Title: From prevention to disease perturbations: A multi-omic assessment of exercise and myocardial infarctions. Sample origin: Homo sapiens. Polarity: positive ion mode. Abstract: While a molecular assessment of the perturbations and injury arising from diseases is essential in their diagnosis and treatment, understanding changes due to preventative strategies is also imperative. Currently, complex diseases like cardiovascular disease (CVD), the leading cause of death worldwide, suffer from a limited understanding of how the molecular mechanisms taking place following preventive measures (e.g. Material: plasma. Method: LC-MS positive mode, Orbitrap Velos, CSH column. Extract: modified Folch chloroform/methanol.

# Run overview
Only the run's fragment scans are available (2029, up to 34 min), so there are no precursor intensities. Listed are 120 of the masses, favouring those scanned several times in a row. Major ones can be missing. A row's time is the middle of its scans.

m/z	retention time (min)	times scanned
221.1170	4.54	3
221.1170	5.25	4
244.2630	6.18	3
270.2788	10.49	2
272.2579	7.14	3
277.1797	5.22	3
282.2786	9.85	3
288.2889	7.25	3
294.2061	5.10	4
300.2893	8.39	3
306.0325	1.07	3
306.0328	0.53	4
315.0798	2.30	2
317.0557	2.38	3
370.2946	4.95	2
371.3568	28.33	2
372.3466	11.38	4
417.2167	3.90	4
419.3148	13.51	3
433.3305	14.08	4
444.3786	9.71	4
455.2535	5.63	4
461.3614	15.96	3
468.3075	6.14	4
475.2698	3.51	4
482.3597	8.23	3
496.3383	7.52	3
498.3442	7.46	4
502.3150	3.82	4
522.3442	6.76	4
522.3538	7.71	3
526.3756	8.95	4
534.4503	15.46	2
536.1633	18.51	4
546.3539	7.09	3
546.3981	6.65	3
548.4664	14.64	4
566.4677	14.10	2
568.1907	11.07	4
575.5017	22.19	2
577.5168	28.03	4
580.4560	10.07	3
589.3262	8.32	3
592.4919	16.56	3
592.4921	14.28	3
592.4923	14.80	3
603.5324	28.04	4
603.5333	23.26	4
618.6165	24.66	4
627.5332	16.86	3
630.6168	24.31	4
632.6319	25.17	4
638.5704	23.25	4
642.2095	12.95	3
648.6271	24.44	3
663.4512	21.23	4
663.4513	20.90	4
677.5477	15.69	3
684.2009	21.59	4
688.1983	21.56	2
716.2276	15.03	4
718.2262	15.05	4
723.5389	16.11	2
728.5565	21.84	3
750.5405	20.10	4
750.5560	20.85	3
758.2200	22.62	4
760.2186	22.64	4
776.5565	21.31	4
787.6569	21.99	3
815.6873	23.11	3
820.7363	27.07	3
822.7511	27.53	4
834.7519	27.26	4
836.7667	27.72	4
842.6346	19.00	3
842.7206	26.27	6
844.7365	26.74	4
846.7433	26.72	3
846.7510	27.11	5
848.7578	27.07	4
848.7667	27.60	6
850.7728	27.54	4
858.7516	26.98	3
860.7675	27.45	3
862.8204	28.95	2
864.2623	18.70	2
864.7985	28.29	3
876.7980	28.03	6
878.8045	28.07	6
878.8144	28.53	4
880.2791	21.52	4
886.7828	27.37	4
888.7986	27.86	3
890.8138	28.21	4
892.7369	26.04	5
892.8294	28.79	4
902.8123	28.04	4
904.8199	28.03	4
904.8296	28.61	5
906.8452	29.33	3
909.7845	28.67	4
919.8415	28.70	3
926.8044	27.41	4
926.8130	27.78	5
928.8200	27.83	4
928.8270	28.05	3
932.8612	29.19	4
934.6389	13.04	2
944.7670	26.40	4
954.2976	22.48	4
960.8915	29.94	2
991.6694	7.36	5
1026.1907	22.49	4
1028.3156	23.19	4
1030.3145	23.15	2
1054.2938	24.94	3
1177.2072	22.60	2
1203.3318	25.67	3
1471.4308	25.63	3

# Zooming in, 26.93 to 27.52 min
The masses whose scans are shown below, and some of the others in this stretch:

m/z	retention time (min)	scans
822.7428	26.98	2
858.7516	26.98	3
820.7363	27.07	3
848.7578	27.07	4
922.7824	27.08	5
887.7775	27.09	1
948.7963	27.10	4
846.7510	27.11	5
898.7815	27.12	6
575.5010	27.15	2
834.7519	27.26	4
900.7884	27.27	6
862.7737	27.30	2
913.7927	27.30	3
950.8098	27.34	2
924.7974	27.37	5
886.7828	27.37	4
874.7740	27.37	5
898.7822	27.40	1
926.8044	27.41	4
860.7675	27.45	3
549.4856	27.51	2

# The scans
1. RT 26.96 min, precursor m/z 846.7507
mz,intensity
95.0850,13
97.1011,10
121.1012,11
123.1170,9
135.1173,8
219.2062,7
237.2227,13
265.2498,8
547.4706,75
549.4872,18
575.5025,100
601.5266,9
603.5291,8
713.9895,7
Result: Peaks explained: 575.5025 C37H67O4+, 547.4706 C35H63O4+. Lipid: TG 50:3 (C53H96O6, [M+NH4]+).

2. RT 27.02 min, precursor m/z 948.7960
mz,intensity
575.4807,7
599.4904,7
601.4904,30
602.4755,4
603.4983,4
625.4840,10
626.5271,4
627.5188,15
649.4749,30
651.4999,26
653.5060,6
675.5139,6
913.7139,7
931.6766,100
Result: Ion formula probably C61H106NO6+. A better scan would help confirm this.

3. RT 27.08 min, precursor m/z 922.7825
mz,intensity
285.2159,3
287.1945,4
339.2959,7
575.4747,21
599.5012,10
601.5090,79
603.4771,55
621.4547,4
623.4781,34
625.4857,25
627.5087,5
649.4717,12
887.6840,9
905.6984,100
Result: Ion formula C59H104NO6+; adduct and structure open. Much of the strong signal is not assigned to this ion.

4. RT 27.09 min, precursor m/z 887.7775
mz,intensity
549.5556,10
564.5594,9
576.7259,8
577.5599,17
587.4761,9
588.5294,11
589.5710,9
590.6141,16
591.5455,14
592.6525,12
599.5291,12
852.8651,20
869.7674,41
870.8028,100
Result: Precursor loses H2O to 869.7674. Ion formula probably C55H103N2O6+. This ion alone may not settle the call.

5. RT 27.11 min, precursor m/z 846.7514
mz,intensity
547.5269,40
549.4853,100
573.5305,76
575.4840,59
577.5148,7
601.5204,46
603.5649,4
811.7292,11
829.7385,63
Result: Assigned ions: 601.5204 C39H69O4+, 549.4853 C35H65O4+. Ion formula probably C53H100NO6+.

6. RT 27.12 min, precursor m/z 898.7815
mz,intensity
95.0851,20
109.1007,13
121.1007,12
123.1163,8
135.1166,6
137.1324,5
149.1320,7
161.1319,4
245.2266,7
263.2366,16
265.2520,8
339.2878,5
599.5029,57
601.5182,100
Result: Fragments: 601.5182 C39H69O4+, 599.5029 C39H67O4+, 95.0851 C7H11+. Level 3: TG 54:5 | C57H100O6 | [M+NH4]+. Sum composition; the individual chains are not resolved.

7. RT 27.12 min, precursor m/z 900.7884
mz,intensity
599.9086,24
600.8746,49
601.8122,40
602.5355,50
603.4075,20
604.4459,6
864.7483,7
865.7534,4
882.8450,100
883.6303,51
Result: Ion formula probably C57H104NO6+. What was isolated is the M+2 isotope of that ion.

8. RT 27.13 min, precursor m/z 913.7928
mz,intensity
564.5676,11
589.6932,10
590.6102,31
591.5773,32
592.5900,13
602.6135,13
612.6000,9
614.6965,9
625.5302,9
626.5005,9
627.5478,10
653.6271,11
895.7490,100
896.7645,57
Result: Ion formula C57H105N2O6+; adduct and structure open. This ion alone may not settle the call.

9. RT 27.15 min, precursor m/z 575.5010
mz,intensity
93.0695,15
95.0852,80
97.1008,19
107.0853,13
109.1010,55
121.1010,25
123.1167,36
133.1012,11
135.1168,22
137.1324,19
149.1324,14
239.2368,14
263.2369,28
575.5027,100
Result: Assigned ions: 123.1167 C9H15+, 109.1010 C8H13+, 95.0852 C7H11+. Ion formula C37H67O4+; adduct and structure open. Likely class: Glycerolipids.

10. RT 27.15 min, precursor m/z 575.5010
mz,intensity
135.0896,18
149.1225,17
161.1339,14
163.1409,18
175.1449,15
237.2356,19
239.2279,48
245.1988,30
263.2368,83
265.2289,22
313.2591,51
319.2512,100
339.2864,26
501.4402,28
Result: Ion formula probably C37H67O4+. Much of the strong signal is not assigned to this ion.

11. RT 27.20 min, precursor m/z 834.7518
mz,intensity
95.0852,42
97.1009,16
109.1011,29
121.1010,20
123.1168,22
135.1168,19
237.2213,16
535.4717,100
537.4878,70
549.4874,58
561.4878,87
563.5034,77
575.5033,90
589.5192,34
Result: Assigned product ions: 575.5033 C37H67O4+, 561.4878 C36H65O4+, 535.4717 C34H63O4+. Lipid: TG 49:2 (C52H96O6, [M+NH4]+). Sum composition; the individual chains are not resolved.

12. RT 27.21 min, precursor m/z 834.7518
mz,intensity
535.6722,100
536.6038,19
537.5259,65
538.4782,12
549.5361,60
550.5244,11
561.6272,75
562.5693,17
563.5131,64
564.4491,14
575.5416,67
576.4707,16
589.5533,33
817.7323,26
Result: Ion formula probably C52H100NO6+.

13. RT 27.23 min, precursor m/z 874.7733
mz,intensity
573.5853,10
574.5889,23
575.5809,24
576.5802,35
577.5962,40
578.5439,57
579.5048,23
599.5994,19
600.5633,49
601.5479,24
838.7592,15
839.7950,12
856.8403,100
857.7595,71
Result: Ion formula probably C55H102NO6+. What was isolated is the M+2 isotope of that ion.

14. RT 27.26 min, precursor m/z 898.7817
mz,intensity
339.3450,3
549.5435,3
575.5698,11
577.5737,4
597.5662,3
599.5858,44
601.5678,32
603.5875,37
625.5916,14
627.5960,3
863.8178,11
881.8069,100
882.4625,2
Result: Fragments: 625.5916 C43H77O2+, 603.5875 C44H75+. Ion formula probably C57H104NO6+.

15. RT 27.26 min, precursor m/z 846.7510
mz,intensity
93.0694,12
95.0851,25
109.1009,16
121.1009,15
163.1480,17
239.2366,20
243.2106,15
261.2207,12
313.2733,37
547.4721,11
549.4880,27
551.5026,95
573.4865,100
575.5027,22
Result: Assigned product ions: 575.5027 C37H67O4+, 573.4865 C37H65O4+, 551.5026 C35H67O4+, 549.4880 C35H65O4+, 313.2733 C19H37O3+, 95.0851 C7H11+. Lipid: TG 50:3 (C53H96O6, [M+NH4]+). Sum composition; the individual chains are not resolved.

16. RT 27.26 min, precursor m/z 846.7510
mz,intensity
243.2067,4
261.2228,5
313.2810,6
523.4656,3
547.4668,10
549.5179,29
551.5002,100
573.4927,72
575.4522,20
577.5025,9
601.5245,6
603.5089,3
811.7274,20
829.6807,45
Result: Ion formula C53H100NO6+; adduct and structure open.

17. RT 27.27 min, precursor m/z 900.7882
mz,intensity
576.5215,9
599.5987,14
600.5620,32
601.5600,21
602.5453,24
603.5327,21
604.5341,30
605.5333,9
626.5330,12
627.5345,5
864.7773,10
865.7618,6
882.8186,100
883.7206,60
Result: Ion formula probably C57H104NO6+. What was isolated is the M+2 isotope of that ion.

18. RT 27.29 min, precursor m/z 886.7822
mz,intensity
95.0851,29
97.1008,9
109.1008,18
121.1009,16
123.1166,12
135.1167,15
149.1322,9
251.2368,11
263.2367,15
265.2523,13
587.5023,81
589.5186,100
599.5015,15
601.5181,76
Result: Fragments: 589.5186 C38H69O4+, 587.5023 C38H67O4+. triacylglycerol; TG 53:4; C56H100O6; [M+NH4]+.

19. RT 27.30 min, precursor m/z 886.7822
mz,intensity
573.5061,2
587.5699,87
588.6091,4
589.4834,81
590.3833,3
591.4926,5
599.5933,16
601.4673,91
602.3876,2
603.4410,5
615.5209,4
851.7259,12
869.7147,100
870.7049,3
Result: Ion formula probably C56H104NO6+. Much of the strong signal is not assigned to this ion.

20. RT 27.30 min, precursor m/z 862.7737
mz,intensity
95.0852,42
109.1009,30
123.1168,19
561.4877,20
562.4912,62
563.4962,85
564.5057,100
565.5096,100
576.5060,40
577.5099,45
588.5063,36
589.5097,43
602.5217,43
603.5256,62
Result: Ion formula probably C54H102NO6+. What was isolated is the M+2 isotope of that ion.

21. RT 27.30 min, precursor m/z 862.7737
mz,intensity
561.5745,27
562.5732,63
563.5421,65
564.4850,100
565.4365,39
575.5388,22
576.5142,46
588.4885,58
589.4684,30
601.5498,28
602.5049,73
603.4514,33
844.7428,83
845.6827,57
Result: Ion formula C54H102NO6+; adduct and structure open. What was isolated is the M+2 isotope of that ion.

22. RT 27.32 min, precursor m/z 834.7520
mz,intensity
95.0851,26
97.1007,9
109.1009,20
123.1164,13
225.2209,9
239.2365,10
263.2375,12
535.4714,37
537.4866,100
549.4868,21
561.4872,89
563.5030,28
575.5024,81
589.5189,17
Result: Level 3: TG 49:2 | C52H96O6 | [M+NH4]+. Only the total of carbons and double bonds is known.

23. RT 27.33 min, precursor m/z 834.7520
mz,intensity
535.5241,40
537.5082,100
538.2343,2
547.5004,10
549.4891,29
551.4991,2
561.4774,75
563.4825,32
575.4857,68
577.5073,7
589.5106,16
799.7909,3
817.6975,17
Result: Ion formula C52H100NO6+; adduct and structure open.

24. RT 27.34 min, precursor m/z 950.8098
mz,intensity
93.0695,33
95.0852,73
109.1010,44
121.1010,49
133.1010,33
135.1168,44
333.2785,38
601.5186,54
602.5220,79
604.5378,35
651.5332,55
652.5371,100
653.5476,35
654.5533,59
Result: Fragments: 651.5332 C43H71O4+, 601.5186 C39H69O4+, 135.1168 C10H15+, 121.1010 C9H13+, 109.1010 C8H13+, 95.0852 C7H11+. Level 3: TG 58:7 | C61H104O6 | [M+NH4]+. Only the total of carbons and double bonds is known.

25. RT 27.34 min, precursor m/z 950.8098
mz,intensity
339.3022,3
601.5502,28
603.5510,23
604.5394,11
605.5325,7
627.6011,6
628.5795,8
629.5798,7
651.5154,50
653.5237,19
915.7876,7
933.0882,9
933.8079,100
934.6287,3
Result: Ion formula probably C61H108NO6+. A better scan would help confirm this.

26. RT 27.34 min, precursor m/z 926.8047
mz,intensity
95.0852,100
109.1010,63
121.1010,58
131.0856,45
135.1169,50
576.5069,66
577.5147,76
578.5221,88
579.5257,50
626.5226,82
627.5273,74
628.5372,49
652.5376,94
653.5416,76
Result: Ion formula probably C59H106NO6+.

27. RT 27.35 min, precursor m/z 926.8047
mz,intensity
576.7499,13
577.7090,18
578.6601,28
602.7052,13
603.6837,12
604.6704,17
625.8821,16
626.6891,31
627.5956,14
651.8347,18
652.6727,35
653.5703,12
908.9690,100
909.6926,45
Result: Ion formula probably C59H106NO6+. What was isolated is the M+2 isotope of that ion.

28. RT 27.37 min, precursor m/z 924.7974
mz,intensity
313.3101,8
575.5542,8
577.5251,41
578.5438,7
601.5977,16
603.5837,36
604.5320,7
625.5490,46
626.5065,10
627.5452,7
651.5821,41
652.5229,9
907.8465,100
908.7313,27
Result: Assigned product ions: 603.5837 C44H75+, 575.5542 C42H71+, 313.3101 C20H41O2+. Ion formula probably C59H106NO6+.

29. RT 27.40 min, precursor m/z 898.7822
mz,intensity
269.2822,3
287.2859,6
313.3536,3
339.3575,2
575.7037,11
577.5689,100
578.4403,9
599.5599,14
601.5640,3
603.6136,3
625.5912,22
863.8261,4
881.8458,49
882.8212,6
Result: Assigned ions: 625.5912 C43H77O2+, 577.5689 C42H73+. C57H104NO6+; most likely C57H100O6 as [M+NH4]+. No structure assigned. Likely class: Glycerolipids.

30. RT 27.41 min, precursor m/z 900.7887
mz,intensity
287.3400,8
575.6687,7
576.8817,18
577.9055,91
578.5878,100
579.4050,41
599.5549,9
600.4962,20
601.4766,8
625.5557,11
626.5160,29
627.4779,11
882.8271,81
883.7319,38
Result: Ion formula probably C57H104NO6+. What was isolated is the M+2 isotope of that ion.

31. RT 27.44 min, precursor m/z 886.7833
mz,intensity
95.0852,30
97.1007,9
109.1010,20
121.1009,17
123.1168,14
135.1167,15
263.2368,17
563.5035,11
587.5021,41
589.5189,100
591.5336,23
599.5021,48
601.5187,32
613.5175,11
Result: Assigned ions: 601.5187 C39H69O4+, 599.5021 C39H67O4+, 589.5189 C38H69O4+, 587.5021 C38H67O4+. [M+NH4]+ of TG 53:4, C56H100O6 (rule-based lipid annotation). Only the total of carbons and double bonds is known.

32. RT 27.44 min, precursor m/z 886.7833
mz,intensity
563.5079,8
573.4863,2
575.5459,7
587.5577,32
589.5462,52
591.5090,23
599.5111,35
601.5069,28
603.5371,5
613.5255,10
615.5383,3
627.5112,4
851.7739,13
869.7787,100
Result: Ion formula C56H104NO6+; adduct and structure open.

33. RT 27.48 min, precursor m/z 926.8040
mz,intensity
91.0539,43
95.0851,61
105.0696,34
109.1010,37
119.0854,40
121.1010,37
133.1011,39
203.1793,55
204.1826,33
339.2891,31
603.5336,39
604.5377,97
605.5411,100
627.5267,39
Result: Ion formula probably C59H106NO6+. Likely class: Glycerolipids. What was isolated is the M+2 isotope of that ion.

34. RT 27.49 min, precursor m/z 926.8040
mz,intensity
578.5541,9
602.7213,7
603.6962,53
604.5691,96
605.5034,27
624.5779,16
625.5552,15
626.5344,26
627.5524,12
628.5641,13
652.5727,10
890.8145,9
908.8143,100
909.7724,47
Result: Ion formula probably C59H106NO6+. What was isolated is the M+2 isotope of that ion.

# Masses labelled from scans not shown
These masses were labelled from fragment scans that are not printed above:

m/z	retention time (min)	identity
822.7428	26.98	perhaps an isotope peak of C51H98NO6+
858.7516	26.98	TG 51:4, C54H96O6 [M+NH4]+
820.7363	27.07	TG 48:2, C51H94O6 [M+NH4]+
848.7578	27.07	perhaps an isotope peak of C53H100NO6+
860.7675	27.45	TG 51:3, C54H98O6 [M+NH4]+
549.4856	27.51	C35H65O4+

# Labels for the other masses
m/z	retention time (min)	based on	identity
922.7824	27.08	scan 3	probably C59H104NO6+ (the spectrum may be mixed)
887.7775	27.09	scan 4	tentatively C55H103N2O6+
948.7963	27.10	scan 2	tentatively C61H106NO6+
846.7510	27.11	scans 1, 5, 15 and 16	TG 50:3, C53H96O6 [M+NH4]+
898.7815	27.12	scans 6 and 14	TG 54:5, C57H100O6 [M+NH4]+
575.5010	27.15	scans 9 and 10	C37H67O4+
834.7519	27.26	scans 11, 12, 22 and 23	TG 49:2, C52H96O6 [M+NH4]+
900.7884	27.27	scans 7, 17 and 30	perhaps an isotope peak of C57H104NO6+
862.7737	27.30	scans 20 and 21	perhaps an isotope peak of C54H102NO6+
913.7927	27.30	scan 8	probably C57H105N2O6+
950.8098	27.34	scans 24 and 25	TG 58:7, C61H104O6 [M+NH4]+
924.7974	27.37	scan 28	tentatively C59H106NO6+
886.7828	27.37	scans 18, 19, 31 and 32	TG 53:4, C56H100O6 [M+NH4]+
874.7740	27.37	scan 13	perhaps an isotope peak of C55H102NO6+
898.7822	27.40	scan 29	probably C57H100O6 [M+NH4]+
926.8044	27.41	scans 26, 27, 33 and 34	perhaps an isotope peak of C59H106NO6+